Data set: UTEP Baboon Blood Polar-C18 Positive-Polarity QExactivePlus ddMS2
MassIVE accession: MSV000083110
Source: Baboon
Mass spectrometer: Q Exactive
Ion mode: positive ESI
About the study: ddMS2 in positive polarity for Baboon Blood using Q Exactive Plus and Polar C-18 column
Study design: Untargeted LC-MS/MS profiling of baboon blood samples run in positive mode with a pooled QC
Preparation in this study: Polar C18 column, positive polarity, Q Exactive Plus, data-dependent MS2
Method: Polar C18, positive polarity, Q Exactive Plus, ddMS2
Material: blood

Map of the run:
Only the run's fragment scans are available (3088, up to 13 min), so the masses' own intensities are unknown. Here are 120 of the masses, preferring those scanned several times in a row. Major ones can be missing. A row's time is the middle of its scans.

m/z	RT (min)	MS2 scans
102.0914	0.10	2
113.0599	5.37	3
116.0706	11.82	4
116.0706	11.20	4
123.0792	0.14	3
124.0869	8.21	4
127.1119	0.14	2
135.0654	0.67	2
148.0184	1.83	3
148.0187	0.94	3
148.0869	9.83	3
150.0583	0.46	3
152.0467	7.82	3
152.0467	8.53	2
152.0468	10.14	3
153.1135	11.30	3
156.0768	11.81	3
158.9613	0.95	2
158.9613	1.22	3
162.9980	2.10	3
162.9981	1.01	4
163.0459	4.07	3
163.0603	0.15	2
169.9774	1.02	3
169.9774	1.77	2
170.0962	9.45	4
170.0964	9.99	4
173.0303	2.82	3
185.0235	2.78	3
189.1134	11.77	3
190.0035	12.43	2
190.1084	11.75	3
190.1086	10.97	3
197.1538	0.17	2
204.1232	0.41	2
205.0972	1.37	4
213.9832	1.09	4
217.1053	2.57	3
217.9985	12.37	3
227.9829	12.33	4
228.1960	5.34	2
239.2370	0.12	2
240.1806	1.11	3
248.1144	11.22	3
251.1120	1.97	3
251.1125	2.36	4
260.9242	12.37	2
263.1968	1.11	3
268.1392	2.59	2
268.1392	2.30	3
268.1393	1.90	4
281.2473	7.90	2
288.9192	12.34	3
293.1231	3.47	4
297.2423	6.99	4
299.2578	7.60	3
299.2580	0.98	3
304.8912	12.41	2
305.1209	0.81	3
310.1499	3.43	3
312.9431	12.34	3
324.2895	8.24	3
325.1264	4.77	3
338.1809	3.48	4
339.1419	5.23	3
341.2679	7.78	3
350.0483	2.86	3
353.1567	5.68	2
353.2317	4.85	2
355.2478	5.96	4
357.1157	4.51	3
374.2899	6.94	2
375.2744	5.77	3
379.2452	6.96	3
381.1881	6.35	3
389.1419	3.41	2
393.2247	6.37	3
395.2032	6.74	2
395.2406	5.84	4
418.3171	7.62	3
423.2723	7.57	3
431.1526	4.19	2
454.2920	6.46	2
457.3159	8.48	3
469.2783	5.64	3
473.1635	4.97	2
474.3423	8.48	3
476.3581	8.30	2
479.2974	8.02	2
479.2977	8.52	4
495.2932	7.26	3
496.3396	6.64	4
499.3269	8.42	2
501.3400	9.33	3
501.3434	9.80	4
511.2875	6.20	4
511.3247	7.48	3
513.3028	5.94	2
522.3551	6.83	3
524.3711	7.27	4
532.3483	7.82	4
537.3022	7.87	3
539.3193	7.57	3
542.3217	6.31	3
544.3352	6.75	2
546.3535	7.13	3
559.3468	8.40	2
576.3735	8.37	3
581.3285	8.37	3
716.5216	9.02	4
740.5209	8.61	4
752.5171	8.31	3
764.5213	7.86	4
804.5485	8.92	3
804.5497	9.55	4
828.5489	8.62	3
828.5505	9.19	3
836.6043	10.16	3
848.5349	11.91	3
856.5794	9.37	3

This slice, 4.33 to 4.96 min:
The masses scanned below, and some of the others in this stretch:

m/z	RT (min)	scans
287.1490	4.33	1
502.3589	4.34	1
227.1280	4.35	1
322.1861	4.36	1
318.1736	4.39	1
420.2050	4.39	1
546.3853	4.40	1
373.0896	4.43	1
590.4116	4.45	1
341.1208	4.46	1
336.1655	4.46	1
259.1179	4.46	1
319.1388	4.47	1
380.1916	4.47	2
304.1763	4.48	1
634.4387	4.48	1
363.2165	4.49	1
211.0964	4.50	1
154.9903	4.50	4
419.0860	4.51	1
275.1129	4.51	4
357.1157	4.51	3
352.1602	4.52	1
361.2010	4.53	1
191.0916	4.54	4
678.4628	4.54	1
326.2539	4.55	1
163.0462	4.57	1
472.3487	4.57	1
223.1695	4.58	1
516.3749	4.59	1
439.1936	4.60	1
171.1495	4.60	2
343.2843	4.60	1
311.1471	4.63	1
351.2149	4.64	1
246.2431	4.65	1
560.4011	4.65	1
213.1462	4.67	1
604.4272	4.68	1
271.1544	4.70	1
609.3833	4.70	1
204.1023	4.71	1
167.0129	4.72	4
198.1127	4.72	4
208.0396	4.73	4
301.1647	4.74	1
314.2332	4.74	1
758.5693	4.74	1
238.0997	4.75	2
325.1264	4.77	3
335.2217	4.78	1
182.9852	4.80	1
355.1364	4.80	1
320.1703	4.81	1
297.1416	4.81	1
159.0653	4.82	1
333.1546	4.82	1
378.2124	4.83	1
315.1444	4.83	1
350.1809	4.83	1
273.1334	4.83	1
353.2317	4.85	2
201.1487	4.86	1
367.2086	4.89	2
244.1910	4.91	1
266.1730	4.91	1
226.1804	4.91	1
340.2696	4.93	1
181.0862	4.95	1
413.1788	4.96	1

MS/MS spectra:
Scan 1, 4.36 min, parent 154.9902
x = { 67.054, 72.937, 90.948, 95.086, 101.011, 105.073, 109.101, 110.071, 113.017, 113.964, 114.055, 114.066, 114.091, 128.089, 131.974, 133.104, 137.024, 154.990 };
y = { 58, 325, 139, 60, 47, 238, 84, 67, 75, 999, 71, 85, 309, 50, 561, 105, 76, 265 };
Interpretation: Reads as iron adduct ion (FeC4H7N2O+).

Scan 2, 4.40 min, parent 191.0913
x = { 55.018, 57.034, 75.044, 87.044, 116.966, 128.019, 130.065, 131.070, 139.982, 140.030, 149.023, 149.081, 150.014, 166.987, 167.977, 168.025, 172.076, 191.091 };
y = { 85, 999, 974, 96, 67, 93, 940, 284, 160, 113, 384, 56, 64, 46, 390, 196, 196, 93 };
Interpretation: C8H15O5+; most likely C8H14O5 as [M+H]+. No structure assigned.

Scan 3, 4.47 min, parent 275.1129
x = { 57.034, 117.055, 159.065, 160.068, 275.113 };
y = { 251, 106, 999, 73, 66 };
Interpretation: Tentative composition C12H19O7+. Possibly formed in the source.
Peak assignments: 275.113: precursor; 159.065: C7H11O4+; 117.055: C5H9O3+; 57.034: C3H5O+

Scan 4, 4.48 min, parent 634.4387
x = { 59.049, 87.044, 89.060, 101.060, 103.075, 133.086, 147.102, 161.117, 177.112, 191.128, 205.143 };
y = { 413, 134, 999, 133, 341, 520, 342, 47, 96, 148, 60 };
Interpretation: C29H64NO13+; most likely C29H60O13 as [M+NH4]+. No structure assigned. Class: Organooxygen compounds.
Peak assignments: 205.143: C10H21O4+; 191.128: C9H19O4+; 177.112: C8H17O4+; 161.117: C8H17O3+; 147.102: C7H15O3+; 133.086: C6H13O3+; 103.075: C5H11O2+; 101.060: C5H9O2+; 89.060: C4H9O2+; 87.044: C4H7O2+; 59.049: C3H7O+
Possible structures for C29H60O13 [M+NH4]+ (probability): 14% CCCCOCCOCCOCCOCCOCCOCCOCCOCCOCCOCCOCCOCCOC; 86% something else

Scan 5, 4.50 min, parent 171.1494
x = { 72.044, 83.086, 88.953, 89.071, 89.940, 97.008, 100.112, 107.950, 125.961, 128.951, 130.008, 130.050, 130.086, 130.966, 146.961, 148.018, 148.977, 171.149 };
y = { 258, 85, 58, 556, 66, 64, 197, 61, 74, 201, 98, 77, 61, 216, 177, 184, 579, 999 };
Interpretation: Tentative composition C9H19N2O+.

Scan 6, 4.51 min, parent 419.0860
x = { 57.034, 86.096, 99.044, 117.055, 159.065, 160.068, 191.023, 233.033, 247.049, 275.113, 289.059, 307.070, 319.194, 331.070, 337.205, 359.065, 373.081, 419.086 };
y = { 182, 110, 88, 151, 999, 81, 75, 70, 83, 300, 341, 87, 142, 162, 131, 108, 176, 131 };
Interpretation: Losses from the precursor: CH2O2 to 373.081, C2H4O2 to 359.065. Small ions: 159.065 C7H11O4+, 117.055 C5H9O3+, 99.044 C5H7O2+, 86.096 C5H12N+, 57.034 C3H5O+. Candidate ion formulas, none certain: C14H19N4O9S+ 0.10.

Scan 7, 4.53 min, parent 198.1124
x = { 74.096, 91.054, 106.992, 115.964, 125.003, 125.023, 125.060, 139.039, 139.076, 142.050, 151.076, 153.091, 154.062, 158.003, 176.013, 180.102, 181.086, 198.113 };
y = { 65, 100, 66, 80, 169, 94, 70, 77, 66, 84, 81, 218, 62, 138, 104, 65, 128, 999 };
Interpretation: Tentative composition C10H16NO3+.
Peak assignments: 198.113: precursor; 181.086: C10H13O3+; 180.102: C10H14NO2+; 154.062: C8H10O3+•; 153.091: C9H13O2+; 151.076: C9H11O2+; 142.050: C6H8NO3+; 139.076: C8H11O2+; 139.039: C7H7O3+; 125.060: C7H9O2+; 125.023: C6H5O3+; 91.054: C7H7+; 74.096: C4H12N+

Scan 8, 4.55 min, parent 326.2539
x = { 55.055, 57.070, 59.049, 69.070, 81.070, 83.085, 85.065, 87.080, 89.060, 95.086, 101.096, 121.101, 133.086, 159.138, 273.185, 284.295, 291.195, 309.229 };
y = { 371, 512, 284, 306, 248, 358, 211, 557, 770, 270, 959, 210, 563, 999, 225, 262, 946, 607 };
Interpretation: Tentative composition C15H36NO6+.
Peak assignments: 159.138: C9H19O2+; 133.086: C6H13O3+; 121.101: C9H13+; 101.096: C6H13O+; 95.086: C7H11+; 89.060: C4H9O2+; 87.080: C5H11O+; 85.065: C5H9O+; 83.085: C6H11+; 81.070: C6H9+; 69.070: C5H9+; 59.049: C3H7O+; 57.070: C4H9+; 55.055: C4H7+

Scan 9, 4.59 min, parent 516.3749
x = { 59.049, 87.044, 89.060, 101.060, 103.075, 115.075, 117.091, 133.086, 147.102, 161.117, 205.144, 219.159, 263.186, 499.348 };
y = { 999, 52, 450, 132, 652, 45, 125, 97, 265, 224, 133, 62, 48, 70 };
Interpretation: Small ions: 161.117 C8H17O3+, 147.102 C7H15O3+, 133.086 C6H13O3+, 117.091 C6H13O2+, 103.075 C5H11O2+, 101.060 C5H9O2+, 89.060 C4H9O2+, 87.044 C4H7O2+, 59.049 C3H7O+. Possible markers: 89.060 (polyethylene glycol unit).

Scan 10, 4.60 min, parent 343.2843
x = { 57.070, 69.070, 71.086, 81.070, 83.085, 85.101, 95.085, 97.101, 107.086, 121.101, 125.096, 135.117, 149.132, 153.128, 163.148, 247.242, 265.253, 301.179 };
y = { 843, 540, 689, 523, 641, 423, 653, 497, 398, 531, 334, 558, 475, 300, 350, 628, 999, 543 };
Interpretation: [M+H]+ of C20H38O4; a weak lead is 9-acetyloxyoctadecanoic acid, CCCCCCCCCC(CCCCCCCC(=O)O)OC(C)=O or something close to it. Class: Fatty Acyls.
Peak assignments: 265.253: C18H33O+; 247.242: C18H31+; 163.148: C12H19+; 153.128: C10H17O+; 149.132: C11H17+; 135.117: C10H15+; 125.096: C8H13O+; 121.101: C9H13+; 107.086: C8H11+; 97.101: C7H13+; 95.085: C7H11+; 85.101: C6H13+; 83.085: C6H11+; 81.070: C6H9+; 71.086: C5H11+; 69.070: C5H9+; 57.070: C4H9+
Possible structures for C20H38O4 [M+H]+ (probability): 5% 9-acetyloxyoctadecanoic acid, CCCCCCCCCC(CCCCCCCC(=O)O)OC(C)=O; 5% 12-acetyloxyoctadecanoic acid, CCCCCCC(CCCCCCCCCCC(=O)O)OC(C)=O; 5% 8-acetyloxyoctadecanoic acid, CCCCCCCCCCC(CCCCCCC(=O)O)OC(C)=O; 3% 10-acetyloxyoctadecanoic acid, CCCCCCCCC(CCCCCCCCC(=O)O)OC(C)=O; 82% something else

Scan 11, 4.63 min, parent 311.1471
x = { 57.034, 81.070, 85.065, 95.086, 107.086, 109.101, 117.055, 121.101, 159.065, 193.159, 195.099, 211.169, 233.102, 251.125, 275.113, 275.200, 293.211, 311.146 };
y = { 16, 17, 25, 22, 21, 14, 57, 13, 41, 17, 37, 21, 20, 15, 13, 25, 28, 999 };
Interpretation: Losses from the precursor: C2H4O2 to 251.125. Small ions: 159.065 C7H11O4+, 121.101 C9H13+, 117.055 C5H9O3+, 109.101 C8H13+, 107.086 C8H11+, 95.086 C7H11+, 85.065 C5H9O+, 81.070 C6H9+, 57.034 C3H5O+.

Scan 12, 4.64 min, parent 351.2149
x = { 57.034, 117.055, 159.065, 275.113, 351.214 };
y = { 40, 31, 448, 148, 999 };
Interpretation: Small ions: 159.065 C7H11O4+, 117.055 C5H9O3+, 57.034 C3H5O+.

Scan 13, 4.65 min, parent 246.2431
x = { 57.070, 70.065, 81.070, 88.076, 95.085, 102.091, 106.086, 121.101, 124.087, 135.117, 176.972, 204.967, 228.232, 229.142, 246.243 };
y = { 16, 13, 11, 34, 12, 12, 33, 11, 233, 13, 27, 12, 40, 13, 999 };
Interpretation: Ion formula C14H32NO2+; adduct and structure open.

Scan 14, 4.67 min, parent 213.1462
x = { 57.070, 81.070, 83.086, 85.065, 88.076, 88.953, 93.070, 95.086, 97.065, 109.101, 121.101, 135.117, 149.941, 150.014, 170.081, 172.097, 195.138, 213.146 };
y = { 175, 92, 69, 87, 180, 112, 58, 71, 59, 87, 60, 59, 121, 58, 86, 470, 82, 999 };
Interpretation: Small ions: 57.070 C4H9+.

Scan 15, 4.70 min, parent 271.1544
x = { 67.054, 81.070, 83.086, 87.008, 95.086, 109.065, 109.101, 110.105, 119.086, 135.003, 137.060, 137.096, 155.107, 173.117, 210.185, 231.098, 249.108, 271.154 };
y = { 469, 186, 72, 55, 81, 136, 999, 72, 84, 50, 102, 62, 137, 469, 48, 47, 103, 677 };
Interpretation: C14H23O5+; most likely C14H22O5 as [M+H]+. No structure assigned. Class: Fatty Acyls.
Peak assignments: 271.154: precursor; 173.117: C9H17O3+; 155.107: C9H15O2+; 137.096: C9H13O+; 137.060: C8H9O2+; 119.086: C9H11+; 109.101: C8H13+; 109.065: C7H9O+; 95.086: C7H11+; 87.008: C3H3O3+; 83.086: C6H11+; 81.070: C6H9+; 67.054: C5H7+

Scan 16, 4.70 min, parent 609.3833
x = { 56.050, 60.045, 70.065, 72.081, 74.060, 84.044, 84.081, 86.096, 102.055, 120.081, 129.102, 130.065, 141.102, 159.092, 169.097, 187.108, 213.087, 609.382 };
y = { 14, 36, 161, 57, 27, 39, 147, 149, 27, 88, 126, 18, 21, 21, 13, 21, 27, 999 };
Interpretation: Small ions: 169.097 C8H13N2O2+, 159.092 C10H11N2+, 141.102 C7H13N2O+, 130.065 C9H8N+, 129.102 C6H13N2O+, 120.081 C8H10N+, 102.055 C4H8NO2+, 86.096 C5H12N+, 84.081 C5H10N+, 84.044 C4H6NO+, 74.060 C3H8NO+, 72.081 C4H10N+, 70.065 C4H8N+, 60.045 C2H6NO+, 56.050 C3H6N+. Possible markers: 120.081 (phenylalanine immonium), 86.096 (leucine or isoleucine immonium), 84.081 (lysine or pipecolate immonium).

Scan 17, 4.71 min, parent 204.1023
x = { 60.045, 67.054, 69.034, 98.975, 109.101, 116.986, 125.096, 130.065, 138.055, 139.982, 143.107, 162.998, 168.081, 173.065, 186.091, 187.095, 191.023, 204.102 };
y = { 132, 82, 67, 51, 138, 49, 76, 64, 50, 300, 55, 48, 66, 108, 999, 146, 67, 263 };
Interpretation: Tentatively Indole-3-butyric acid, O=C(O)CCCc1c[nH]c2ccccc12 (C12H13NO2, [M+H]+).
Peak assignments: 204.102: precursor; 186.091: C12H12NO+; 168.081: C12H10N+; 138.055: C7H8NO2+; 130.065: C9H8N+; 69.034: C4H5O+; 67.054: C5H7+; 60.045: C2H6NO+
Possible structures for C12H13NO2 [M+H]+ (probability): 53% Indole-3-butyric acid, O=C(O)CCCc1c[nH]c2ccccc12; 3% 4-(1H-indol-2-yl)butanoic acid, O=C(O)CCCc1cc2ccccc2[nH]1; 44% something else

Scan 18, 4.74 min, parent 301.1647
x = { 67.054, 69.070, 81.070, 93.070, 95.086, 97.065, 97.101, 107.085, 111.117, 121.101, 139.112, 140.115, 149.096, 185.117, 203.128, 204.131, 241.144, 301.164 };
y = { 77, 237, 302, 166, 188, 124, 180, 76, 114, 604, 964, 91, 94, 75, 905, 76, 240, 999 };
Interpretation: Losses from the precursor: C2H4O2 to 241.144, C6H10O5 to 139.112, C6H12O6 to 121.101. Candidate ion formulas, none certain: C15H25O6+ 0.77. If right, neutral C15H24O6, [M+H]+. If C15H25O6+: assigned ions: 241.144 C13H21O4+, 203.128 C10H19O4+, 185.117 C10H17O3+, 149.096 C10H13O+, 139.112 C9H15O+, 121.101 C9H13+, 111.117 C8H15+, 107.085 C8H11+, 97.101 C7H13+, 97.065 C6H9O+, 95.086 C7H11+, 93.070 C7H9+, 81.070 C6H9+, 69.070 C5H9+, 67.054 C5H7+.

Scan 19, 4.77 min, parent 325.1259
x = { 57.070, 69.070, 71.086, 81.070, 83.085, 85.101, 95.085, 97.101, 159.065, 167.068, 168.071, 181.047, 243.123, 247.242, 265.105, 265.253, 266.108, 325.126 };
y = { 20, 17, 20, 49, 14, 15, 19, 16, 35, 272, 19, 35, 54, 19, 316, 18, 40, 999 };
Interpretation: Tentative composition C14H22NaO7+.
Peak assignments: 325.126: precursor; 265.105: C12H18NaO5+; 243.123: C12H19O5+; 181.047: C7H10NaO4+; 167.068: C7H12NaO3+; 159.065: C7H11O4+; 97.101: C7H13+; 95.085: C7H11+; 85.101: C6H13+; 83.085: C6H11+; 81.070: C6H9+; 71.086: C5H11+; 69.070: C5H9+; 57.070: C4H9+

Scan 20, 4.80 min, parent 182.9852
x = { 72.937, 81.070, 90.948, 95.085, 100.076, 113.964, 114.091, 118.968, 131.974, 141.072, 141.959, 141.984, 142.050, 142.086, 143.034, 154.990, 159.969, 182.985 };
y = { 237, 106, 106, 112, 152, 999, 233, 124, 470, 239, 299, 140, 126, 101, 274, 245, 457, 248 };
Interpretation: Reads as iron adduct ion (FeC5H7N2O2+). A better scan would help confirm this.

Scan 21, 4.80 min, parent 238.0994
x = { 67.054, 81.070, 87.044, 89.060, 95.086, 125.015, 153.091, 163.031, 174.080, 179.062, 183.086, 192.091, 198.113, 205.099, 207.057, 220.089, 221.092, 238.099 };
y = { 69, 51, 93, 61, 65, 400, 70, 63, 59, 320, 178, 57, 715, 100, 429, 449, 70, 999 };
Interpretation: Likely Ketamine, CNC1(c2ccccc2Cl)CCCCC1=O (C13H16ClNO, [M+H]+). Class: Benzene and substituted derivatives.
Peak assignments: 238.099: precursor; 220.089: C13H15ClN+; 207.057: C12H12ClO+; 179.062: C11H12Cl+; 163.031: C10H8Cl+; 125.015: C7H6Cl+ chlorobenzyl; 95.086: C7H11+; 81.070: C6H9+; 67.054: C5H7+
Possible structures for C13H16ClNO [M+H]+ (probability): 82% Ketamine, CNC1(c2ccccc2Cl)CCCCC1=O; 5% 1-(2-Chloro-N-methylbenzimidoyl)cyclopentanol, CN=C(c1ccccc1Cl)C1(O)CCCC1; 4% 1-(2-chlorophenyl)-2-methyliminocyclohexan-1-ol, CN=C1CCCCC1(O)c1ccccc1Cl; 9% something else

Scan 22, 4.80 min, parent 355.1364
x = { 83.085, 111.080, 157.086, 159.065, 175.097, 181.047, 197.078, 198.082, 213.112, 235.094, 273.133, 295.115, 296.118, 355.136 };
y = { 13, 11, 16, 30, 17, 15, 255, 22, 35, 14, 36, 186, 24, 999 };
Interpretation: Tentative composition C15H24NaO8+.
Peak assignments: 355.136: precursor; 295.115: C13H20NaO6+; 273.133: C13H21O6+; 235.094: C11H16NaO4+; 213.112: C11H17O4+; 197.078: C8H14NaO4+; 181.047: C7H10NaO4+; 175.097: C8H15O4+; 159.065: C7H11O4+; 157.086: C8H13O3+; 111.080: C7H11O+; 83.085: C6H11+

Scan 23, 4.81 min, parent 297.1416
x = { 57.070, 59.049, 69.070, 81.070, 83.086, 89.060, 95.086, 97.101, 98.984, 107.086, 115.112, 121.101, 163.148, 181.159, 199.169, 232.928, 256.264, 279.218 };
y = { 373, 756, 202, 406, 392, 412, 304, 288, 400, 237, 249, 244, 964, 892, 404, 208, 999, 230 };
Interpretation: Small ions: 115.112 C7H15O+, 107.086 C8H11+, 97.101 C7H13+, 95.086 C7H11+, 89.060 C4H9O2+, 83.086 C6H11+, 81.070 C6H9+, 69.070 C5H9+, 59.049 C3H7O+, 57.070 C4H9+. Possible markers: 89.060 (polyethylene glycol unit).

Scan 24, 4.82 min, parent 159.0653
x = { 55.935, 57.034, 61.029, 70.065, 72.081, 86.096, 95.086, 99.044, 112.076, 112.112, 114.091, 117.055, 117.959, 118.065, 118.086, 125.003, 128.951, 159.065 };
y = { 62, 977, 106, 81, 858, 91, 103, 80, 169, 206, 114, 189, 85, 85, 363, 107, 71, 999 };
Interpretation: Ion formula C7H11O4+; adduct and structure open. Possibly formed in the source.

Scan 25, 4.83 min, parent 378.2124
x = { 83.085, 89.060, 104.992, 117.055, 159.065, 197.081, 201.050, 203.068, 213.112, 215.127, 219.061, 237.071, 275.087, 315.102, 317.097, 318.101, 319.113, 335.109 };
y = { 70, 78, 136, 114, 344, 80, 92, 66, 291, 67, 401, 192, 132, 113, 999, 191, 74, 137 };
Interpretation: Small ions: 159.065 C7H11O4+, 117.055 C5H9O3+, 89.060 C4H9O2+, 83.085 C6H11+.

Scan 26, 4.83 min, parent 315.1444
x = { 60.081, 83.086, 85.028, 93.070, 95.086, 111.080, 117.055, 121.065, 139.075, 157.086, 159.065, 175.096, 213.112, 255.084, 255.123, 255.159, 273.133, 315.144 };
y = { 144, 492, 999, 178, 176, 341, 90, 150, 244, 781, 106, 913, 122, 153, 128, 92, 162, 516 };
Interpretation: Tentative composition C15H23O7+.
Peak assignments: 315.144: precursor; 273.133: C13H21O6+; 255.123: C13H19O5+; 213.112: C11H17O4+; 175.096: C8H15O4+; 159.065: C7H11O4+; 157.086: C8H13O3+; 139.075: C8H11O2+; 121.065: C8H9O+; 117.055: C5H9O3+; 111.080: C7H11O+; 95.086: C7H11+; 93.070: C7H9+; 85.028: C4H5O2+; 83.086: C6H11+

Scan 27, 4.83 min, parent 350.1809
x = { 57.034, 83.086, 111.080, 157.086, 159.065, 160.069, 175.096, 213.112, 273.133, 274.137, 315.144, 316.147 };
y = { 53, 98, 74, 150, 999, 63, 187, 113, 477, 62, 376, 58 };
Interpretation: Tentative composition C15H28NO8+.
Peak assignments: 315.144: C15H23O7+; 273.133: C13H21O6+; 213.112: C11H17O4+; 175.096: C8H15O4+; 159.065: C7H11O4+; 157.086: C8H13O3+; 111.080: C7H11O+; 83.086: C6H11+; 57.034: C3H5O+

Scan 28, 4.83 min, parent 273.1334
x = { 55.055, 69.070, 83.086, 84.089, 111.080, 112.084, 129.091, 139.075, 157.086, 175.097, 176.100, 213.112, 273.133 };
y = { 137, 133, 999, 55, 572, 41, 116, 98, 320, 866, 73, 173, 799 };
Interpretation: Tentative composition C13H21O6+.
Peak assignments: 273.133: precursor; 213.112: C11H17O4+; 175.097: C8H15O4+; 157.086: C8H13O3+; 139.075: C8H11O2+; 129.091: C7H13O2+; 111.080: C7H11O+; 83.086: C6H11+; 69.070: C5H9+; 55.055: C4H7+

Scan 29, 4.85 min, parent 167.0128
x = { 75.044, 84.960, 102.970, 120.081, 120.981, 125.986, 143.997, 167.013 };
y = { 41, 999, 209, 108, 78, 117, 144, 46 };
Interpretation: Reads as inorganic or metal-containing ion.

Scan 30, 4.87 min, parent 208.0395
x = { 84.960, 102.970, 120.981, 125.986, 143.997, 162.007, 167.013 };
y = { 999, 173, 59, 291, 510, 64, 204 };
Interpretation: Reads as calcium adduct ion (CaC7H10N3O2+).

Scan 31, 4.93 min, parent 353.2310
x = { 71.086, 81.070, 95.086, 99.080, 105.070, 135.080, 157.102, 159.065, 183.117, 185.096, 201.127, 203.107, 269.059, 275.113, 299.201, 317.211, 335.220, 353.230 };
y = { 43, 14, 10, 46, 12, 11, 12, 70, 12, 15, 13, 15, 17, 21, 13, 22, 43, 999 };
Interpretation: Losses from the precursor: H2O to 335.220, 2 H2O to 317.211. Small ions: 159.065 C7H11O4+, 157.102 C12H13+, 105.070 C8H9+, 99.080 C6H11O+, 95.086 C7H11+, 81.070 C6H9+, 71.086 C5H11+.

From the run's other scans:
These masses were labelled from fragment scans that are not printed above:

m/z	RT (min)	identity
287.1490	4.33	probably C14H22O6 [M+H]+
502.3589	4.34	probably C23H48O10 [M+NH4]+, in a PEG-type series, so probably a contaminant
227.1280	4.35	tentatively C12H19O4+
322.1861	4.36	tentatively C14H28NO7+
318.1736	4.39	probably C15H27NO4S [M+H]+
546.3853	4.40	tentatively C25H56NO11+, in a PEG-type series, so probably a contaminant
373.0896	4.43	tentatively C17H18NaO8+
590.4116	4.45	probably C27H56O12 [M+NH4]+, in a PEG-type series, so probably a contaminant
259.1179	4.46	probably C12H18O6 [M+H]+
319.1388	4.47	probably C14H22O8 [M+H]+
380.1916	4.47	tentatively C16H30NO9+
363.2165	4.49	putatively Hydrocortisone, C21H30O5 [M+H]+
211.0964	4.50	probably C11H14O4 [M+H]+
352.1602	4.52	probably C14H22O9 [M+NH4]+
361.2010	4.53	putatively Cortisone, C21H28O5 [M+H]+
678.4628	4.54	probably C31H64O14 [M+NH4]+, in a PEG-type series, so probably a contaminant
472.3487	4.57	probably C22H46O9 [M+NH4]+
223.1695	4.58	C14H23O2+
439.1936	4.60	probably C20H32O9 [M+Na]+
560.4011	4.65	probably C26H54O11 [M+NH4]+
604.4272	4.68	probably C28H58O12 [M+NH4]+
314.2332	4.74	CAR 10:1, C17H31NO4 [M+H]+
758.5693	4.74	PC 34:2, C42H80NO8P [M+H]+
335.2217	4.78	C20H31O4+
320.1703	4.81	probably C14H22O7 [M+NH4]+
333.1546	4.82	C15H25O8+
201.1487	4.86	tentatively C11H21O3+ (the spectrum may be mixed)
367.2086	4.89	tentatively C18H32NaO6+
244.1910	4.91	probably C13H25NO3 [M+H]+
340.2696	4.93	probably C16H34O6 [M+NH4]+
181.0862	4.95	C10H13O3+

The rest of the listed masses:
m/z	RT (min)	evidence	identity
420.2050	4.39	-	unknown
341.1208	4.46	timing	probably [M+Na]+ of the molecule that gives 319.1388 (C14H22O8)
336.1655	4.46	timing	probably [M+NH4]+ of the molecule that gives 319.1388 (C14H22O8)
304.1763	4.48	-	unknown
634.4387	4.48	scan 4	probably C29H60O13 [M+NH4]+, in a PEG-type series, so probably a contaminant
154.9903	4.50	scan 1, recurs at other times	probably an iron adduct ion (perhaps background, or a peak's tail)
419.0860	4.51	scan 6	unknown
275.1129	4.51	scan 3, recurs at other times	tentatively C12H19O7+ (perhaps background, or a peak's tail)
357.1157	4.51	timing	probably [M+Na]+ of the molecule that gives 352.1602 (C14H22O9)
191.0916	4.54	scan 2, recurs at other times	probably C8H14O5 [M+H]+ (perhaps background, or a peak's tail)
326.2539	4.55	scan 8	tentatively C15H36NO6+
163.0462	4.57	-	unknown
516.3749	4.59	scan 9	unknown
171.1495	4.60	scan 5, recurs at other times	tentatively C9H19N2O+ (perhaps background, or a peak's tail)
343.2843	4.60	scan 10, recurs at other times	tentatively 9-acetyloxyoctadecanoic acid or an isomer, C20H38O4 [M+H]+ (perhaps background, or a peak's tail)
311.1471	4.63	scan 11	unknown
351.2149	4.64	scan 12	unknown
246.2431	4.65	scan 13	probably C14H32NO2+
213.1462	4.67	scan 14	unknown
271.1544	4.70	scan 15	probably C14H22O5 [M+H]+
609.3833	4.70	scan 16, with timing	probably [M+Na]+ of the molecule that gives 604.4272 (C28H58O12)
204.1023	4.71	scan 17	tentatively Indole-3-butyric acid, C12H13NO2 [M+H]+
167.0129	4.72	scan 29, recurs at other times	probably an inorganic or metal-containing ion (perhaps background, or a peak's tail)
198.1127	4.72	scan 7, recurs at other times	tentatively C10H16NO3+ (perhaps background, or a peak's tail)
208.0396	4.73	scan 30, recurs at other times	probably a calcium adduct ion (perhaps background, or a peak's tail)
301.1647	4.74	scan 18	unknown
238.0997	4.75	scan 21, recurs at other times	likely Ketamine, C13H16ClNO [M+H]+ (perhaps background, or a peak's tail)
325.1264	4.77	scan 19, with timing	probably [M+Na]+ of the molecule that gives 320.1703 (C14H22O7)
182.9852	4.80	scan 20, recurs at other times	probably an iron adduct ion (perhaps background, or a peak's tail)
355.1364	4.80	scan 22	tentatively C15H24NaO8+
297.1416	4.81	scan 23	unknown
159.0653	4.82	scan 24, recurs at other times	probably C7H11O4+ (perhaps background, or a peak's tail)
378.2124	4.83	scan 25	unknown
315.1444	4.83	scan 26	tentatively C15H23O7+
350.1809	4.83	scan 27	tentatively C15H28NO8+
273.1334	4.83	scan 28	tentatively C13H21O6+
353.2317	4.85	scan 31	unknown
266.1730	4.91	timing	probably [M+Na]+ of the molecule that gives 244.1910 (C13H25NO3)
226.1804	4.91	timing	probably [M+H-H2O]+ of the molecule that gives 244.1910 (C13H25NO3)
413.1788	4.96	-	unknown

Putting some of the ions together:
- At 4.47 min, 3 masses probably come from one molecule, C14H22O8: 319.1388 [M+H]+, 341.1208 [M+Na]+ and 336.1655 [M+NH4]+.
- At 4.52 min, 2 masses probably come from one molecule, C14H22O9: 352.1602 [M+NH4]+ and 357.1157 [M+Na]+.
- At 4.68 min, 2 masses probably come from one molecule, C28H58O12: 604.4272 [M+NH4]+ and 609.3833 [M+Na]+.
- At 4.81 min, 2 masses probably come from one molecule, C14H22O7: 320.1703 [M+NH4]+ and 325.1264 [M+Na]+.
- At 4.91 min, 3 masses probably come from one molecule, C13H25NO3: 244.1910 [M+H]+, 266.1730 [M+Na]+ and 226.1804 [M+H-H2O]+.